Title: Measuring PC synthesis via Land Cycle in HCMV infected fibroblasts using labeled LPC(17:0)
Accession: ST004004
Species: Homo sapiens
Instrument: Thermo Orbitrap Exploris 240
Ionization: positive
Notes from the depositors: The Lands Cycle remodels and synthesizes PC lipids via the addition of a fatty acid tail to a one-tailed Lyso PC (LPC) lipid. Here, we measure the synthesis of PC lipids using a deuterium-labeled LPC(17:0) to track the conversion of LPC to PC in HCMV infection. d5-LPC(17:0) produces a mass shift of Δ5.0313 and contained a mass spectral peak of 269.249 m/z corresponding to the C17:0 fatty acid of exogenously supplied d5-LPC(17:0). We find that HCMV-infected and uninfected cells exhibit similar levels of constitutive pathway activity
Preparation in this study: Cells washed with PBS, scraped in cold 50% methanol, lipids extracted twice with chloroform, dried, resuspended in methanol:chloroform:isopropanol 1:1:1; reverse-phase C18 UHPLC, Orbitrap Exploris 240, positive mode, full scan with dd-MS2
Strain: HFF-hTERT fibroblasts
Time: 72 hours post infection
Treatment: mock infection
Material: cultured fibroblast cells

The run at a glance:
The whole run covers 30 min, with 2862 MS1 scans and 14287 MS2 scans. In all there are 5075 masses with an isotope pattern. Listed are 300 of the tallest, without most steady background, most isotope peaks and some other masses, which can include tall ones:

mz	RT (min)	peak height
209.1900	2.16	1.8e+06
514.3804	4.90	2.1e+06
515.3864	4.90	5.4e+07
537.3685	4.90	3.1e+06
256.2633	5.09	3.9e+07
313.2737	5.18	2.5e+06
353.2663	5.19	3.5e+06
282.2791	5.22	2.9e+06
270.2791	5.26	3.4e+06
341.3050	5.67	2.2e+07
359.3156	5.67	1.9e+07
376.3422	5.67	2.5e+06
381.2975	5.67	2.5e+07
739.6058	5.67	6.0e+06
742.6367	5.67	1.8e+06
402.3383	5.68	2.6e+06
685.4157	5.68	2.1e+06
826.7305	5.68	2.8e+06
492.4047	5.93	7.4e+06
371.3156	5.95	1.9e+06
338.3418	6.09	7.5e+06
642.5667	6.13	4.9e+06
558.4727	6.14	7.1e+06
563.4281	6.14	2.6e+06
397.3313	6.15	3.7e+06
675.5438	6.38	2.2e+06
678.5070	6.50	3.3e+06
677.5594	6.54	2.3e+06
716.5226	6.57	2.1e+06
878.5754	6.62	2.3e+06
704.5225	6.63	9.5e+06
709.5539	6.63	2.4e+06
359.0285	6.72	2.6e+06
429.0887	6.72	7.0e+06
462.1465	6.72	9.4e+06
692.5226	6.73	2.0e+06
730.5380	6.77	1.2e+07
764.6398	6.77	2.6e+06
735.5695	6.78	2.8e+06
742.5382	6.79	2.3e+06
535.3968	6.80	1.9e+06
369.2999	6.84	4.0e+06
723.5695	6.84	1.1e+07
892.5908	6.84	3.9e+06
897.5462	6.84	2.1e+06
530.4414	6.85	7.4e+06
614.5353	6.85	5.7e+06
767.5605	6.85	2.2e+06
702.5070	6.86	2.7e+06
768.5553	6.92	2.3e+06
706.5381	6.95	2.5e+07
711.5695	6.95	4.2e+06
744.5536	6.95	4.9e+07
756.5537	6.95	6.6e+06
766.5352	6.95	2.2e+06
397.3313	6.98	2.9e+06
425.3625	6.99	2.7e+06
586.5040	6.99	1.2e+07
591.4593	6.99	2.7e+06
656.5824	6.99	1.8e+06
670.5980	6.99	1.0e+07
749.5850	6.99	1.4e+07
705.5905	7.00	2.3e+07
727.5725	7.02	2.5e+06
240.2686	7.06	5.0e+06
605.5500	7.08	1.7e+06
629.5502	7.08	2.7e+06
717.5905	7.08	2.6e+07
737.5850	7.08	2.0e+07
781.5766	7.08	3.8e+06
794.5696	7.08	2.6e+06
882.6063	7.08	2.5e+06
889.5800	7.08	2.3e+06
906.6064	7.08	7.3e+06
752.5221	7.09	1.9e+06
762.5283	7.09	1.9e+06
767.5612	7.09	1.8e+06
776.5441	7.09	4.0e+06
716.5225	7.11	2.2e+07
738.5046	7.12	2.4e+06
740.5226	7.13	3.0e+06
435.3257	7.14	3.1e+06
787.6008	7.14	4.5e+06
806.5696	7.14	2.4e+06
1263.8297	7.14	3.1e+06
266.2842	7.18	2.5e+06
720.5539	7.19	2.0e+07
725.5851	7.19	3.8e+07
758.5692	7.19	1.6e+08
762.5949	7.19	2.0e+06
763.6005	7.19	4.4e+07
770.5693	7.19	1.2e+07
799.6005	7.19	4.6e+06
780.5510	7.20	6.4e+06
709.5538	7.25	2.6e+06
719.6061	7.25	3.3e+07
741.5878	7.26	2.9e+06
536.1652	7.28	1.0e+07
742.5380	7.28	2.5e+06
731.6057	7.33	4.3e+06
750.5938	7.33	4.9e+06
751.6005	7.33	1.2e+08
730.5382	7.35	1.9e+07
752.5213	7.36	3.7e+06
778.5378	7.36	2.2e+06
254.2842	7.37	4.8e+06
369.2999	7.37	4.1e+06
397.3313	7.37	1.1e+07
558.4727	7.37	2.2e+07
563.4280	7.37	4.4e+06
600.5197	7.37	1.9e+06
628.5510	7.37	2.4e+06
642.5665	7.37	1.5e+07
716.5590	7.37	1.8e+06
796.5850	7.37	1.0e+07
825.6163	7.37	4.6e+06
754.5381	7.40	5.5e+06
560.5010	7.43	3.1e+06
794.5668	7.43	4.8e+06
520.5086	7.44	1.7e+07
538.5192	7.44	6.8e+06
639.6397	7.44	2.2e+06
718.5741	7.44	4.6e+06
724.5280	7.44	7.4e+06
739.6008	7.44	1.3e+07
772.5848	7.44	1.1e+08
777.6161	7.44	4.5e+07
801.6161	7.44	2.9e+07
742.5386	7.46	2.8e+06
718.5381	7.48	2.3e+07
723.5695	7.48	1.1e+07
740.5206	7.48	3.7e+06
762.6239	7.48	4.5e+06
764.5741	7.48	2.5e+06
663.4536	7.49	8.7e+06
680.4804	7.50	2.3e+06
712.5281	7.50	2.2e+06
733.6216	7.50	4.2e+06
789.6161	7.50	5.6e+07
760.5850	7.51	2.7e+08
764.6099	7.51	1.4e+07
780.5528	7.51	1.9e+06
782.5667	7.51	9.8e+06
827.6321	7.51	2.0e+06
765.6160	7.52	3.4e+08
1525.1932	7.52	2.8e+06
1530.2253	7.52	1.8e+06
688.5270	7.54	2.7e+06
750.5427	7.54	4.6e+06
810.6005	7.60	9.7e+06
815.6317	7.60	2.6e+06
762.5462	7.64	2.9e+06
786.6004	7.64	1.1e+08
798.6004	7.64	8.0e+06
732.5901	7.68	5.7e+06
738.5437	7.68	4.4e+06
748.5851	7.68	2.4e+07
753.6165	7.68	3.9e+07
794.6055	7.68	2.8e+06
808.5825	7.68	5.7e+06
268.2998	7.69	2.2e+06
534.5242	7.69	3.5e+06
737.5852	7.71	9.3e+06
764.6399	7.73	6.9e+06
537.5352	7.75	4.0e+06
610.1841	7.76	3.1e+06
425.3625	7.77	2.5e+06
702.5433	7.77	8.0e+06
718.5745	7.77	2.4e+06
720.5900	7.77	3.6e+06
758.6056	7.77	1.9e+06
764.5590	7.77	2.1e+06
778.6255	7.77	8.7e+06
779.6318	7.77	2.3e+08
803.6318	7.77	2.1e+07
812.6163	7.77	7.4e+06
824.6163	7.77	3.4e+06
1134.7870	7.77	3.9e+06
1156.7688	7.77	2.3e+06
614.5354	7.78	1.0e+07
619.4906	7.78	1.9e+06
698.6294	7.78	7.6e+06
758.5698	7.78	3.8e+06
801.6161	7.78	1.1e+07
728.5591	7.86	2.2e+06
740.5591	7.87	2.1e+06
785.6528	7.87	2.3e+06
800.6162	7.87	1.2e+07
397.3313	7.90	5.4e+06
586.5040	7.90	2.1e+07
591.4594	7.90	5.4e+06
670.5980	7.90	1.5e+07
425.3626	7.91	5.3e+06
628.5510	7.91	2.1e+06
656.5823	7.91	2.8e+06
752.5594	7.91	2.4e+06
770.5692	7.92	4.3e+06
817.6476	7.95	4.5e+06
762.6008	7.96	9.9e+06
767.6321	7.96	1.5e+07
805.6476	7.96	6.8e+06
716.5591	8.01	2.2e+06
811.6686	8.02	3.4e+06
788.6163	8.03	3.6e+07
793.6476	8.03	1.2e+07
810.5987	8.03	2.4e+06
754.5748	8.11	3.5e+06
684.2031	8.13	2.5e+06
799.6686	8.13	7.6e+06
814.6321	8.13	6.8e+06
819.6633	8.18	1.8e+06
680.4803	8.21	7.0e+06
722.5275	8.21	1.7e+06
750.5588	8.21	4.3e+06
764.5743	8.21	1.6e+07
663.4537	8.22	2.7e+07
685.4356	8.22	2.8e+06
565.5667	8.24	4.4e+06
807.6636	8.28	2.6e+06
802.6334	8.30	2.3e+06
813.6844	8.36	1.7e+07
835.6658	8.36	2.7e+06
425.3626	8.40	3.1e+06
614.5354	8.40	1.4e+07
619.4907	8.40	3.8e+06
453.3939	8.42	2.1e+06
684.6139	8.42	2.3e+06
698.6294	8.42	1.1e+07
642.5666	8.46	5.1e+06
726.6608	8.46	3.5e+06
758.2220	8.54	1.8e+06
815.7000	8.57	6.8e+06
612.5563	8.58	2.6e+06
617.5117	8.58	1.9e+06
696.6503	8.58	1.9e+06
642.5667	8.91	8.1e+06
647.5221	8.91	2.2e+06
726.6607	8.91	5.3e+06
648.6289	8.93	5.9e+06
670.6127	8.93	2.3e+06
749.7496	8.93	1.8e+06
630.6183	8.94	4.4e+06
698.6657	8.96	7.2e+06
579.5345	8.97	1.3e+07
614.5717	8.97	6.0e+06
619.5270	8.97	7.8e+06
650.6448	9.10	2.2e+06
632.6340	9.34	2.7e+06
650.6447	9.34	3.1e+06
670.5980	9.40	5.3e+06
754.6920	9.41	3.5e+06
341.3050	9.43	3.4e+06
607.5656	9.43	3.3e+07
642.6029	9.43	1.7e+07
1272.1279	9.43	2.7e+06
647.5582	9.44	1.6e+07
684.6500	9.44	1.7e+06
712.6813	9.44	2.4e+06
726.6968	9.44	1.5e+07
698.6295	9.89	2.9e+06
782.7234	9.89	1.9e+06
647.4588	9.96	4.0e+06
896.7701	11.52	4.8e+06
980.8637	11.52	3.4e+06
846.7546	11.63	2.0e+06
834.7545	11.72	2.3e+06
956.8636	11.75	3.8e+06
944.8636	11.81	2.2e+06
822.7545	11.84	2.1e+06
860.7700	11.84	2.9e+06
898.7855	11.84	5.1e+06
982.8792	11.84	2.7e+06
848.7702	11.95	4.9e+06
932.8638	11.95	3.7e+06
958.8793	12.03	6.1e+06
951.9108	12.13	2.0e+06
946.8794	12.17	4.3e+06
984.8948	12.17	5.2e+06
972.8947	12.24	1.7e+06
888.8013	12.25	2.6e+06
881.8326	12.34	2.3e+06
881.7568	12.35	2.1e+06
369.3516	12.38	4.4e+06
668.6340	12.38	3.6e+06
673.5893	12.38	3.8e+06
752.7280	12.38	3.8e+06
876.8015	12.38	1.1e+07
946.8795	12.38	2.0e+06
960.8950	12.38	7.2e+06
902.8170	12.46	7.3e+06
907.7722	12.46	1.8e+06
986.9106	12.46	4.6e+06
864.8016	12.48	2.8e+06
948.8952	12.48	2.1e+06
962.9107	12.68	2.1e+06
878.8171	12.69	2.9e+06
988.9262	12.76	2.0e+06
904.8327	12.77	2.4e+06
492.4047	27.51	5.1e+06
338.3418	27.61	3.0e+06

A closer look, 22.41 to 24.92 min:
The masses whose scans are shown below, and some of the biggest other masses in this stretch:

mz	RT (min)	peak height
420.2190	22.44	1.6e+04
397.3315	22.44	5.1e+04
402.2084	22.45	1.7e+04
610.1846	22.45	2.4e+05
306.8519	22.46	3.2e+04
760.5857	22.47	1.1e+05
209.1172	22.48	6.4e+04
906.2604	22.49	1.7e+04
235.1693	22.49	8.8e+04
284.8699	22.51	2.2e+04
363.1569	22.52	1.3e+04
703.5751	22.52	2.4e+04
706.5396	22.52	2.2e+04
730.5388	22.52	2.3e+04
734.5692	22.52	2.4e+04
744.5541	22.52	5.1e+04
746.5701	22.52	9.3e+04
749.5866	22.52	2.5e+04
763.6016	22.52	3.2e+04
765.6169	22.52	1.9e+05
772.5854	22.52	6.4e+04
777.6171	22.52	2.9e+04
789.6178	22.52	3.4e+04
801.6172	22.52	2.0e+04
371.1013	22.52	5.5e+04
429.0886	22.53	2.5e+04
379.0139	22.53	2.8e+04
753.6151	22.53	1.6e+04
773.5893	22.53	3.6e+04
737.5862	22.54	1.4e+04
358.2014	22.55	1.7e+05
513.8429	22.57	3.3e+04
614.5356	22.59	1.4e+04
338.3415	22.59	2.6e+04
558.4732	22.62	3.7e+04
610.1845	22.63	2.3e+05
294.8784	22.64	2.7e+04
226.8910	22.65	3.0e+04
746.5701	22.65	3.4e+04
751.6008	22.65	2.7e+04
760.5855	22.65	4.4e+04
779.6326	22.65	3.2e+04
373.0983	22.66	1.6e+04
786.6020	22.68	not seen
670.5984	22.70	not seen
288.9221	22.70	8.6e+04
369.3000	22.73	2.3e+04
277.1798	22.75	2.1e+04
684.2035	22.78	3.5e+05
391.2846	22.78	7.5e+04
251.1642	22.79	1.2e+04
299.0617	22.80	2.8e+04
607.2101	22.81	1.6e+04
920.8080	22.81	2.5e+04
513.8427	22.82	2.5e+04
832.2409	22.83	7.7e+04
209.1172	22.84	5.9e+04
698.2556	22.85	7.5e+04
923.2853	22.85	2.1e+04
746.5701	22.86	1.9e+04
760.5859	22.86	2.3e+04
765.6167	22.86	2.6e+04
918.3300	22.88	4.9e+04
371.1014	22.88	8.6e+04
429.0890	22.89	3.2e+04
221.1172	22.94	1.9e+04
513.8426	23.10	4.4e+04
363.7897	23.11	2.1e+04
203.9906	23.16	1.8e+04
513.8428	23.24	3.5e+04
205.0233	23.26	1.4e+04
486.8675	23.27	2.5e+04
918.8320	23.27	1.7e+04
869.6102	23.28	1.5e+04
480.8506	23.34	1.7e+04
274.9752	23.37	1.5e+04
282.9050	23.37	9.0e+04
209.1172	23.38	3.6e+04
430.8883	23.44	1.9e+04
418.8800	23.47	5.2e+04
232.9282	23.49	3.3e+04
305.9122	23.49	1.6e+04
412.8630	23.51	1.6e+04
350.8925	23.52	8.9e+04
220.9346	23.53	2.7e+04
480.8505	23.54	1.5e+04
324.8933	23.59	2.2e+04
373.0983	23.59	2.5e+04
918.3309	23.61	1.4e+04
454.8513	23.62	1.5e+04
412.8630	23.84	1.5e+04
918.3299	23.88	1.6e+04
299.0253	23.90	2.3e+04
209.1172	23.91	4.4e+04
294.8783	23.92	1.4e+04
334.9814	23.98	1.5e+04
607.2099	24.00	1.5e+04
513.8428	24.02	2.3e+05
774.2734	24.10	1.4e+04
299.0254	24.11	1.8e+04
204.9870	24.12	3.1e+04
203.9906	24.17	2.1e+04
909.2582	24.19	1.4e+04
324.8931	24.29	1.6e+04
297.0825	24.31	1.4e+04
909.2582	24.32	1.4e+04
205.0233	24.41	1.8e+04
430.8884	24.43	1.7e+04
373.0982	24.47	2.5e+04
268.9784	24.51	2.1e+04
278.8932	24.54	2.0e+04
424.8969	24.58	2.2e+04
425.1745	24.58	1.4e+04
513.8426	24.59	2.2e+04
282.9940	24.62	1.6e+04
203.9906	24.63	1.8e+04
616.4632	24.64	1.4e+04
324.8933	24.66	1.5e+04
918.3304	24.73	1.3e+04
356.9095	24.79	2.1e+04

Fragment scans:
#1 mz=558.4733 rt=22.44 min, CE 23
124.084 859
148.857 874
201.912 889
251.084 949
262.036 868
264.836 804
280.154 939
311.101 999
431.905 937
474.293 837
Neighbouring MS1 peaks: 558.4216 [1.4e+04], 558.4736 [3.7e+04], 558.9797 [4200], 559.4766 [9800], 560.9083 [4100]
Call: Ion formula probably C32H64NO6+. A better scan would help confirm this. Some main peaks are unassigned, so the spectrum may be mixed.

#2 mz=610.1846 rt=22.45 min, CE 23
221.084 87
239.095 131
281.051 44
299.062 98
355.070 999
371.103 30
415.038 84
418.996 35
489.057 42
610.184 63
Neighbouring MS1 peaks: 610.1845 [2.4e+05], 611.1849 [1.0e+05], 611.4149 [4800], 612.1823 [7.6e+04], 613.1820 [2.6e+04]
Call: Likely siloxane background ion.

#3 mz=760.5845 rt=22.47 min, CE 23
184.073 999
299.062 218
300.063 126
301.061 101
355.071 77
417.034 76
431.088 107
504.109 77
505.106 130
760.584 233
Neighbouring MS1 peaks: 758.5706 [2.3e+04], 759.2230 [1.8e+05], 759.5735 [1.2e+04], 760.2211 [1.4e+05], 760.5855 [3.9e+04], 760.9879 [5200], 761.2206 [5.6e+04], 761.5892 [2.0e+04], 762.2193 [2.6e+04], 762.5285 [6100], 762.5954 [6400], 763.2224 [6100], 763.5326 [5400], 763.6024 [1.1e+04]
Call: Likely formula C42H82NO8P ([M+H]+, ion C42H83NO8P+). Class: Glycerophospholipids.
Peaks:
- 184.073: C5H15NO4P+
- 760.584: C42H83NO8P+ (precursor)

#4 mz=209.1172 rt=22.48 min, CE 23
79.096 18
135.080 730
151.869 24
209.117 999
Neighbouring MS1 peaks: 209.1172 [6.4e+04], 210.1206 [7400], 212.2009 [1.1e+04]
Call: Composition C12H17O3+; not identified further.
Peaks:
- 135.080: C9H11O+ (C3H6O2 lost)
- 209.117: C12H17O3+ (precursor)

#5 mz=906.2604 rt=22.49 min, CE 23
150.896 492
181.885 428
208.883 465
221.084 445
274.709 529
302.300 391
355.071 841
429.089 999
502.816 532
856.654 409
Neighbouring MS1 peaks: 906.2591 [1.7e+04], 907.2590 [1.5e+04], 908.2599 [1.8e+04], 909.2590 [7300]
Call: Likely siloxane background ion. A better scan would help confirm this.

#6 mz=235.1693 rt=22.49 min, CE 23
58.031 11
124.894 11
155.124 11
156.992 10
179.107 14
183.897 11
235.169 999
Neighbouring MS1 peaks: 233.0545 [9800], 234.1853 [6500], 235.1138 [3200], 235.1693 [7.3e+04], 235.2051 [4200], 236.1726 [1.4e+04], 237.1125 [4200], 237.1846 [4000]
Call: Likely formula C15H22O2 ([M+H]+, ion C15H23O2+).

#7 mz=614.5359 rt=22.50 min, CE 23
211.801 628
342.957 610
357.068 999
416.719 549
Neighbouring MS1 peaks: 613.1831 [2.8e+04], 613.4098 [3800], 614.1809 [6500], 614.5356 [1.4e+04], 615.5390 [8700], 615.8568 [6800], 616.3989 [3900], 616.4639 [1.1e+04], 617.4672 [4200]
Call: Likely inorganic or metal-containing ion.

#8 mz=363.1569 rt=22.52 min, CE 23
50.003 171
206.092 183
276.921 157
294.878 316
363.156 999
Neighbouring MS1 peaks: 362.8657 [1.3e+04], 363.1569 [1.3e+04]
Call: Ion formula probably C21H24NaO4+. Another ion of the same compound would help confirm this.

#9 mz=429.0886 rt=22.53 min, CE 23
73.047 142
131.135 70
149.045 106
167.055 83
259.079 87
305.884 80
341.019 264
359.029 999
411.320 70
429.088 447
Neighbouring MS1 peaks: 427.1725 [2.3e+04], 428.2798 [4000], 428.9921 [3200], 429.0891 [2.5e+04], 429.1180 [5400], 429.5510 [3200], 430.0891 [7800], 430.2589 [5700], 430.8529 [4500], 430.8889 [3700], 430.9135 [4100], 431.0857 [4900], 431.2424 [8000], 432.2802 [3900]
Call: Likely siloxane background ion.

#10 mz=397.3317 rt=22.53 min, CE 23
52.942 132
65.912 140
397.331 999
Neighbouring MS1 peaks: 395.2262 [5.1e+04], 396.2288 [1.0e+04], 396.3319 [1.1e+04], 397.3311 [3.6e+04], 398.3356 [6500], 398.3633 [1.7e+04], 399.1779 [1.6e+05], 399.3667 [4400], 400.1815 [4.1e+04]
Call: Ion formula probably C24H45O4+. A better scan would help confirm this.

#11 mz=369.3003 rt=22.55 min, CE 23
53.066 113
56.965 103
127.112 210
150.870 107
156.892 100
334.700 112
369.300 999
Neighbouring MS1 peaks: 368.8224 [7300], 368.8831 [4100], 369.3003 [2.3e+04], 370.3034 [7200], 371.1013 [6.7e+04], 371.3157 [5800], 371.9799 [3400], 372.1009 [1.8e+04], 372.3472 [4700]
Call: Composition C22H41O4+; not identified further. A better scan would help confirm this.

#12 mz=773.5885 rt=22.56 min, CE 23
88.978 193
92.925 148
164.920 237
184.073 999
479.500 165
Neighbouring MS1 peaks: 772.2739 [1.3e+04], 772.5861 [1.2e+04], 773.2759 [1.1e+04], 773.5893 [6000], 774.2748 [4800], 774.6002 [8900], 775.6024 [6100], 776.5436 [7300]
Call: Ion formula probably C43H83NO8P+. The spectrum may be mixed.

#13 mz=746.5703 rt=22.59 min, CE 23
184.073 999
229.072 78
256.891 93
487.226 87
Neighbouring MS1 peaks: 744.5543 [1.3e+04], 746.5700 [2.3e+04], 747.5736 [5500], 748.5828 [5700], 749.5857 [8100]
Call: Likely formula C41H80NO8P ([M+H]+, ion C41H81NO8P+). Class: Glycerophospholipids.
Peaks:
- 184.073: C5H15NO4P+

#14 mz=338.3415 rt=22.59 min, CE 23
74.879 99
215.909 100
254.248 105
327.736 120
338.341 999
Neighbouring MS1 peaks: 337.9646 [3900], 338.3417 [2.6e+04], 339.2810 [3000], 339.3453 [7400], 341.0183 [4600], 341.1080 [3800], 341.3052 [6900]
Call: Composition C22H44NO+; not identified further. A better scan would help confirm this.

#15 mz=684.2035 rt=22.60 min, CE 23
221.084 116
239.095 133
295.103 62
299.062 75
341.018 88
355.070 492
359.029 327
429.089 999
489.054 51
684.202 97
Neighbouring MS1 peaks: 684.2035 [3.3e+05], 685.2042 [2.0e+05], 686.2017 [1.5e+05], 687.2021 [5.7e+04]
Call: Likely siloxane background ion.

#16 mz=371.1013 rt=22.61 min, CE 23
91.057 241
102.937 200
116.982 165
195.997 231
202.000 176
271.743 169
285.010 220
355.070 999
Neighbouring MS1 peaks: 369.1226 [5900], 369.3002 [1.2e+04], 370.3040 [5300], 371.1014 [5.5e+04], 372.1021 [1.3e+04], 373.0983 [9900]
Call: Likely siloxane background ion. A better scan would help confirm this.

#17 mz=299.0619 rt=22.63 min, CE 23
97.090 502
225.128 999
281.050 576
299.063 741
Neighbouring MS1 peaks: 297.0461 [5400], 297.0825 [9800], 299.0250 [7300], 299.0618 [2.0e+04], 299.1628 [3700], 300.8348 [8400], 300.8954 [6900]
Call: Ion formula probably C20H12OP+. May be an in-source fragment.

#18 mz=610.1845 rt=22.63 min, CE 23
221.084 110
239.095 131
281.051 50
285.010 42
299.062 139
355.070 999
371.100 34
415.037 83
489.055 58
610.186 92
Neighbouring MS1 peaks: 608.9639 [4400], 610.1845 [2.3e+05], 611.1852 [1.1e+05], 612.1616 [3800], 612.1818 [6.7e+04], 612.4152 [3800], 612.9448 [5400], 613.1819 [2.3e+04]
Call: Likely siloxane background ion.

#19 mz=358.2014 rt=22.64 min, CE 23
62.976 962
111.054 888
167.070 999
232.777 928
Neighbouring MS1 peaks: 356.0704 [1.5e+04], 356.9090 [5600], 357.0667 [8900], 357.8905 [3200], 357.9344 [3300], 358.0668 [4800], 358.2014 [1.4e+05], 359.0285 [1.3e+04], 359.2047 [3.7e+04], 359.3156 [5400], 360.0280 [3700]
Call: Ion formula probably C21H28NO4+.

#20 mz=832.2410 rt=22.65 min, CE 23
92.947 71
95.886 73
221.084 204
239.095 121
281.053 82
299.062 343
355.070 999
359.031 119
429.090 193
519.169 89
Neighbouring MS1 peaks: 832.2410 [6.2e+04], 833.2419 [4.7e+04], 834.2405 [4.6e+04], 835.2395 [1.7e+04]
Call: Likely siloxane background ion.

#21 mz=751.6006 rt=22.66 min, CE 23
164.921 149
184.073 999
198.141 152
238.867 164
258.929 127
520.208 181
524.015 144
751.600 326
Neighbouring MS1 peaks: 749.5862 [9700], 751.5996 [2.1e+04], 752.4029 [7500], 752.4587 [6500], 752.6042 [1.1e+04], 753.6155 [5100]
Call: Tentative formulas, best first: C45H84O6P+, score 0.33.

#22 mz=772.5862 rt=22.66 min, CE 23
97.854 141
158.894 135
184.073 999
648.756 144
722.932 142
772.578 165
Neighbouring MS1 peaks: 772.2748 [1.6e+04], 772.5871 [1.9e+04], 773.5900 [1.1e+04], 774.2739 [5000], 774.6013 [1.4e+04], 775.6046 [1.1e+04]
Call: Ion formula probably C43H83NO8P+. Class: Glycerophospholipids. A better scan would help confirm this.
Peaks:
- 184.073: C5H15NO4P+
- 772.578: C43H83NO8P+ (precursor)

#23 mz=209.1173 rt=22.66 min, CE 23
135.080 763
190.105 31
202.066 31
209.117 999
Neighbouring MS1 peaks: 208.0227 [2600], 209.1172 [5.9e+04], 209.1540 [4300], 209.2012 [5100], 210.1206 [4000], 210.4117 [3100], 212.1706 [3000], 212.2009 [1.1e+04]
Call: Likely formula C12H16O3 ([M+H]+, ion C12H17O3+).
Peaks:
- 135.080: C9H11O+ (C3H6O2 lost)
- 209.117: C12H17O3+ (precursor)

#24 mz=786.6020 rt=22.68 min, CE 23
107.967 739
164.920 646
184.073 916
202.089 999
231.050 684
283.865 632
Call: Lipid: PC 36:2 (C44H84NO8P, [M+H]+).
Peaks:
- 184.073: C5H15NO4P+

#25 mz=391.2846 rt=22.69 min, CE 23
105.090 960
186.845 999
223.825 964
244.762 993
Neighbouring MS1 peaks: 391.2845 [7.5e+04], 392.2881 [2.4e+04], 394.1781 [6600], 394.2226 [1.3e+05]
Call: Ion formula probably C24H39O4+. A better scan would help confirm this. Some main peaks are unassigned, so the spectrum may be mixed.

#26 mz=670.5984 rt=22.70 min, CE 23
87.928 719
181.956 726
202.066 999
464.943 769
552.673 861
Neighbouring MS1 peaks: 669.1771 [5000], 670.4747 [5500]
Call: Ion formula probably C40H80NO6+. Some main peaks are unassigned, so the spectrum may be mixed.

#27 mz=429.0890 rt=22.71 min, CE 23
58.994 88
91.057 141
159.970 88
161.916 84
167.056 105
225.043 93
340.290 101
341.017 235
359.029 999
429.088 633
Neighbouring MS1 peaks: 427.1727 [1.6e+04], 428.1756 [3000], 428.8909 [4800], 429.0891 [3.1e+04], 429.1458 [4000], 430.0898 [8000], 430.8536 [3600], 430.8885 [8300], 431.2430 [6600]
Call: Likely siloxane background ion.

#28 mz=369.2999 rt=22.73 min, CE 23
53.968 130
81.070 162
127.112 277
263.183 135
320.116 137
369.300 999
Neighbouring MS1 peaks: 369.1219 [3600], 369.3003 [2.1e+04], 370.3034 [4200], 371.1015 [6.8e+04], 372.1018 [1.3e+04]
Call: Composition C22H41O4+; not identified further.
Peaks:
- 81.070: C6H9+
- 127.112: C8H15O+
- 369.300: C22H41O4+ (precursor)
Chance of each structure for C22H40O4 [M+H]+:
- 28% [2-(2-ethylhexanoyloxy)cyclohexyl] 2-ethylhexanoate, CCCCC(CC)C(=O)OC1CCCCC1OC(=O)C(CC)CCCC
- 10% [3-(2-ethylhexanoyloxy)cyclohexyl] 2-ethylhexanoate, CCCCC(CC)C(=O)OC1CCCC(OC(=O)C(CC)CCCC)C1
- 7% [4-(2-ethylhexanoyloxy)cyclohexyl] 2-ethylhexanoate, CCCCC(CC)C(=O)OC1CCC(OC(=O)C(CC)CCCC)CC1
- 6% [(1R,2R)-2-octanoyloxycyclohexyl] octanoate, CCCCCCCC(=O)OC1CCCCC1OC(=O)CCCCCCC
- 5% [4-(2-methylheptanoyloxy)cyclohexyl] 2-methylheptanoate, CCCCCC(C)C(=O)OC1CCC(OC(=O)C(C)CCCCC)CC1
- 44% other

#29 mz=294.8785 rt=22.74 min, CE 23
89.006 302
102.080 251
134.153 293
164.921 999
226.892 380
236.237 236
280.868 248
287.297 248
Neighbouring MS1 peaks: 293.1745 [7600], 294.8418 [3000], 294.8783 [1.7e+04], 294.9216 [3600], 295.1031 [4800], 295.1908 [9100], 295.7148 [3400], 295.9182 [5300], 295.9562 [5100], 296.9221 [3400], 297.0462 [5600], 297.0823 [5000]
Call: Likely inorganic or metal-containing ion. A better scan would help confirm this. The spectrum may be mixed.

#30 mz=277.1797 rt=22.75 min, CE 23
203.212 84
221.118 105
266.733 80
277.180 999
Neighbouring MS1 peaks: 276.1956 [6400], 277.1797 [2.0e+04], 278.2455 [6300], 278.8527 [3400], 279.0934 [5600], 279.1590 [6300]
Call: Ion formula probably C17H25O3+.

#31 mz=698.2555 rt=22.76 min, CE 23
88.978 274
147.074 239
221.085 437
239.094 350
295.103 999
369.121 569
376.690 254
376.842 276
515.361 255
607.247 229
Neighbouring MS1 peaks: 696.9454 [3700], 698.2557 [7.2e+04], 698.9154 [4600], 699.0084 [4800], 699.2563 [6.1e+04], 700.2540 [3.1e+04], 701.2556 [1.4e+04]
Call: No annotation.

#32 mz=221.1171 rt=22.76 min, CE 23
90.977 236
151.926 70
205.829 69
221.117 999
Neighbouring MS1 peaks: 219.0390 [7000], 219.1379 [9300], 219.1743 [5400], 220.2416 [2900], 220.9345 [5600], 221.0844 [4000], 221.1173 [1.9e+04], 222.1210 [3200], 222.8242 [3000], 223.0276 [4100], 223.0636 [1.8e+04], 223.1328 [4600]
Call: Ion formula probably C13H17O3+. May be an in-source fragment.

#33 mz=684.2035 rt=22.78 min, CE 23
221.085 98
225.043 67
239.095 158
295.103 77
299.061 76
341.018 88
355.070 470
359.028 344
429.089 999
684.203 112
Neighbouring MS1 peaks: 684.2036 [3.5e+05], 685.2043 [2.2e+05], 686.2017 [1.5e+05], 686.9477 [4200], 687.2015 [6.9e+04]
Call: Likely siloxane background ion.

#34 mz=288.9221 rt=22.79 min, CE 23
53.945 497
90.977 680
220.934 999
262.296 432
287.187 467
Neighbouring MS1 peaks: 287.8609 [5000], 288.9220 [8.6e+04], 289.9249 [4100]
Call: Likely inorganic or metal-containing ion.

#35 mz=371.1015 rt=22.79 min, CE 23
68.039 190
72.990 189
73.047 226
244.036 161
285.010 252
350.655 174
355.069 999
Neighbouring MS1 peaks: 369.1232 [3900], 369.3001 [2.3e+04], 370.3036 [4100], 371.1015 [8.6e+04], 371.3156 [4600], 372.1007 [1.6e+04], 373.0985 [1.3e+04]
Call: Likely siloxane background ion.

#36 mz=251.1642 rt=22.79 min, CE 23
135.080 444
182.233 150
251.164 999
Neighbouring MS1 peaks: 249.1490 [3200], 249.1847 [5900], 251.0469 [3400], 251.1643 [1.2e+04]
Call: Composition C15H23O3+; not identified further. A better scan would help confirm this.
Peaks:
- 135.080: C9H11O+ (C6H12O2 lost)
- 251.164: C15H23O3+ (precursor)

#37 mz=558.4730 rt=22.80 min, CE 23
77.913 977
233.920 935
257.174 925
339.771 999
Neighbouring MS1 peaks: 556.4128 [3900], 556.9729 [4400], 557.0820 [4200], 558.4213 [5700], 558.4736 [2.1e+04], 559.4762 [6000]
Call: Ion formula probably C32H64NO6+. A better scan would help confirm this. Some main peaks are unassigned, so the spectrum may be mixed.

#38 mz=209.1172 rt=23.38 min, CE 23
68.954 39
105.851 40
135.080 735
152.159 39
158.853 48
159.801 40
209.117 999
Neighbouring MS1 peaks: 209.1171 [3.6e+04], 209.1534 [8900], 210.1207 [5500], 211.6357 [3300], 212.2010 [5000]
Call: Composition C12H17O3+; not identified further.
Peaks:
- 135.080: C9H11O+ (C3H6O2 lost)
- 209.117: C12H17O3+ (precursor)

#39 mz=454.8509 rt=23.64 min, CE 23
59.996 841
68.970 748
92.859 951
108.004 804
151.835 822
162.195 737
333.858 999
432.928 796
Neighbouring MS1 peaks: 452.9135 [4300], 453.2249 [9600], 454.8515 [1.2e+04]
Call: Likely inorganic or metal-containing ion.

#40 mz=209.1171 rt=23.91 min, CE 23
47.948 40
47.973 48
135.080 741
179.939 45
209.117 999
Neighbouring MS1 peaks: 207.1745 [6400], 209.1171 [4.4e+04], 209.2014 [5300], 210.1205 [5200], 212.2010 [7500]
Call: Composition C12H17O3+; not identified further.
Peaks:
- 135.080: C9H11O+ (C3H6O2 lost)
- 209.117: C12H17O3+ (precursor)

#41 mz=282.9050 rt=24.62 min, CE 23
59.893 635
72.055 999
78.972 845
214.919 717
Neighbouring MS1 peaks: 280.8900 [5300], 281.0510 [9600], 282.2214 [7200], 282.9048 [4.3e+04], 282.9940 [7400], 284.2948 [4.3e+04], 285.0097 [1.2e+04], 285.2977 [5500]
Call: Likely inorganic or metal-containing ion.

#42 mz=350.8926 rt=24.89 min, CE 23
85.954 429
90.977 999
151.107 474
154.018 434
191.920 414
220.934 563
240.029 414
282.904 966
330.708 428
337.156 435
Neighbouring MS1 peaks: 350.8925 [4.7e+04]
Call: Likely inorganic or metal-containing ion. A better scan would help confirm this.

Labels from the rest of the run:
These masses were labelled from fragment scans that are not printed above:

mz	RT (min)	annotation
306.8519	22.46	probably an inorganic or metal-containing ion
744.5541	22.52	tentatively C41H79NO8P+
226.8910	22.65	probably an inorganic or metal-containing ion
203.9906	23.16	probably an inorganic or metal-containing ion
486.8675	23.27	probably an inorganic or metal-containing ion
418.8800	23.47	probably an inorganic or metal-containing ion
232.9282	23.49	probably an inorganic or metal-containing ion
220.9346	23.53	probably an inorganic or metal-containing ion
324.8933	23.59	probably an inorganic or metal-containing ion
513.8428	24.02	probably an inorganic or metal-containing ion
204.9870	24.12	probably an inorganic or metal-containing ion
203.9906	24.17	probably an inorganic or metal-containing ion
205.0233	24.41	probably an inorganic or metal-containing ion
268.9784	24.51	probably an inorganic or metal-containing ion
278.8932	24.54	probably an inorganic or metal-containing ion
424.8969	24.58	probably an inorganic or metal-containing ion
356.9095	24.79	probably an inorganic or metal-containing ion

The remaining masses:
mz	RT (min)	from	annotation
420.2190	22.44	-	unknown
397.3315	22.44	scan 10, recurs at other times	tentatively C24H45O4+ (perhaps background, or a peak's tail)
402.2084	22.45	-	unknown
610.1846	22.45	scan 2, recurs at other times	probably a siloxane background ion (perhaps background, or a peak's tail)
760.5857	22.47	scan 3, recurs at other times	probably C42H82NO8P [M+H]+ (perhaps background, or a peak's tail)
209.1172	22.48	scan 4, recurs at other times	C12H17O3+ (perhaps background, or a peak's tail)
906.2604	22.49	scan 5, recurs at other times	probably a siloxane background ion (perhaps background, or a peak's tail)
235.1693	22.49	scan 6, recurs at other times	probably C15H22O2 [M+H]+ (perhaps background, or a peak's tail)
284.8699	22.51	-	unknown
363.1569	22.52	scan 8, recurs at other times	tentatively C21H24NaO4+ (perhaps background, or a peak's tail)
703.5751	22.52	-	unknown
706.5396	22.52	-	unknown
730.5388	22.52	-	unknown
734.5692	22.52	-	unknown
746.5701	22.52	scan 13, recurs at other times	probably C41H80NO8P [M+H]+ (perhaps background, or a peak's tail)
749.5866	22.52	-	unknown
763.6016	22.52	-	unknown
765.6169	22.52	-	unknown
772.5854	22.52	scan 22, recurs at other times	tentatively C43H83NO8P+ (perhaps background, or a peak's tail)
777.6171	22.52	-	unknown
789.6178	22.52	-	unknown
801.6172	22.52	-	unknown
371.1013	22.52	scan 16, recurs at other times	probably a siloxane background ion (perhaps background, or a peak's tail)
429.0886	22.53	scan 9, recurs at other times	probably a siloxane background ion (perhaps background, or a peak's tail)
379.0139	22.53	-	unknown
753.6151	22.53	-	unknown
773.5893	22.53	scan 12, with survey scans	probably an isotope peak of 772.5854
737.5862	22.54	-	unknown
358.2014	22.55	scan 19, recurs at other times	tentatively C21H28NO4+ (perhaps background, or a peak's tail)
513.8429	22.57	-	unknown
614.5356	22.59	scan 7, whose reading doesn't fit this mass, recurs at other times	unknown (perhaps background, or a peak's tail)
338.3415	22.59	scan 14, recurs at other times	probably C22H44NO+ (perhaps background, or a peak's tail)
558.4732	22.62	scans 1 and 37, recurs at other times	tentatively C32H64NO6+ (the spectrum may be mixed) (perhaps background, or a peak's tail)
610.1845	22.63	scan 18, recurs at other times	probably a siloxane background ion (perhaps background, or a peak's tail)
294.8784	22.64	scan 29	probably an inorganic or metal-containing ion
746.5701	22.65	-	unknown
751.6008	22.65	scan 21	unknown
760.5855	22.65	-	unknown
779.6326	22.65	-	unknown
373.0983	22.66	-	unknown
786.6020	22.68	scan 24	PC 36:2, C44H84NO8P [M+H]+ (not in the survey scan, so doubtful)
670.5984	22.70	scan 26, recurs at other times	tentatively C40H80NO6+ (the spectrum may be mixed) (not in the survey scan, so doubtful) (perhaps background, or a peak's tail)
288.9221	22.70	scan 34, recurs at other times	probably an inorganic or metal-containing ion (perhaps background, or a peak's tail)
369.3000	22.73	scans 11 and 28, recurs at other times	probably C22H41O4+ (perhaps background, or a peak's tail)
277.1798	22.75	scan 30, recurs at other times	tentatively C17H25O3+ (perhaps background, or a peak's tail)
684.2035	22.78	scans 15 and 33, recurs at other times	probably a siloxane background ion (perhaps background, or a peak's tail)
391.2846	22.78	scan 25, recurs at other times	tentatively C24H39O4+ (the spectrum may be mixed) (perhaps background, or a peak's tail)
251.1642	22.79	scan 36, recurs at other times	probably C15H23O3+ (perhaps background, or a peak's tail)
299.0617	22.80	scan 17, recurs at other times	tentatively C20H12OP+ (perhaps background, or a peak's tail)
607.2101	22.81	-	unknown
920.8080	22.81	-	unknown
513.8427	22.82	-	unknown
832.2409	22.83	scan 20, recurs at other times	probably a siloxane background ion (perhaps background, or a peak's tail)
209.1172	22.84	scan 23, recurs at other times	probably C12H16O3 [M+H]+ (perhaps background, or a peak's tail)
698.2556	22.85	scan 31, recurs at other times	unknown (perhaps background, or a peak's tail)
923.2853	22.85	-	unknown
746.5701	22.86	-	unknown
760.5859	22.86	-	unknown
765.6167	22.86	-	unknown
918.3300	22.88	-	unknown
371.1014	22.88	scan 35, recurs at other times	probably a siloxane background ion (perhaps background, or a peak's tail)
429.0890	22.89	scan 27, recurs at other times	probably a siloxane background ion (perhaps background, or a peak's tail)
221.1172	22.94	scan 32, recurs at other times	tentatively C13H17O3+ (perhaps background, or a peak's tail)
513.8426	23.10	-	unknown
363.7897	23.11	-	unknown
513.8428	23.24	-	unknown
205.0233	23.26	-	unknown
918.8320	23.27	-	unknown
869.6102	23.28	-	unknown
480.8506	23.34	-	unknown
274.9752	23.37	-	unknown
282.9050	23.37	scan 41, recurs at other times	probably an inorganic or metal-containing ion (perhaps background, or a peak's tail)
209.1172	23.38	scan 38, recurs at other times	C12H17O3+ (perhaps background, or a peak's tail)
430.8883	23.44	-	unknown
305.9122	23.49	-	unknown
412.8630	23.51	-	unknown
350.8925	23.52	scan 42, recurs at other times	probably an inorganic or metal-containing ion (perhaps background, or a peak's tail)
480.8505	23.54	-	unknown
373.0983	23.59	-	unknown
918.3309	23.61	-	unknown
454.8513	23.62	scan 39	probably an inorganic or metal-containing ion
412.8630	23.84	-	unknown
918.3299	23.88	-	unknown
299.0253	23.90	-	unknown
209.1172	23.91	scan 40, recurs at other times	C12H17O3+ (perhaps background, or a peak's tail)
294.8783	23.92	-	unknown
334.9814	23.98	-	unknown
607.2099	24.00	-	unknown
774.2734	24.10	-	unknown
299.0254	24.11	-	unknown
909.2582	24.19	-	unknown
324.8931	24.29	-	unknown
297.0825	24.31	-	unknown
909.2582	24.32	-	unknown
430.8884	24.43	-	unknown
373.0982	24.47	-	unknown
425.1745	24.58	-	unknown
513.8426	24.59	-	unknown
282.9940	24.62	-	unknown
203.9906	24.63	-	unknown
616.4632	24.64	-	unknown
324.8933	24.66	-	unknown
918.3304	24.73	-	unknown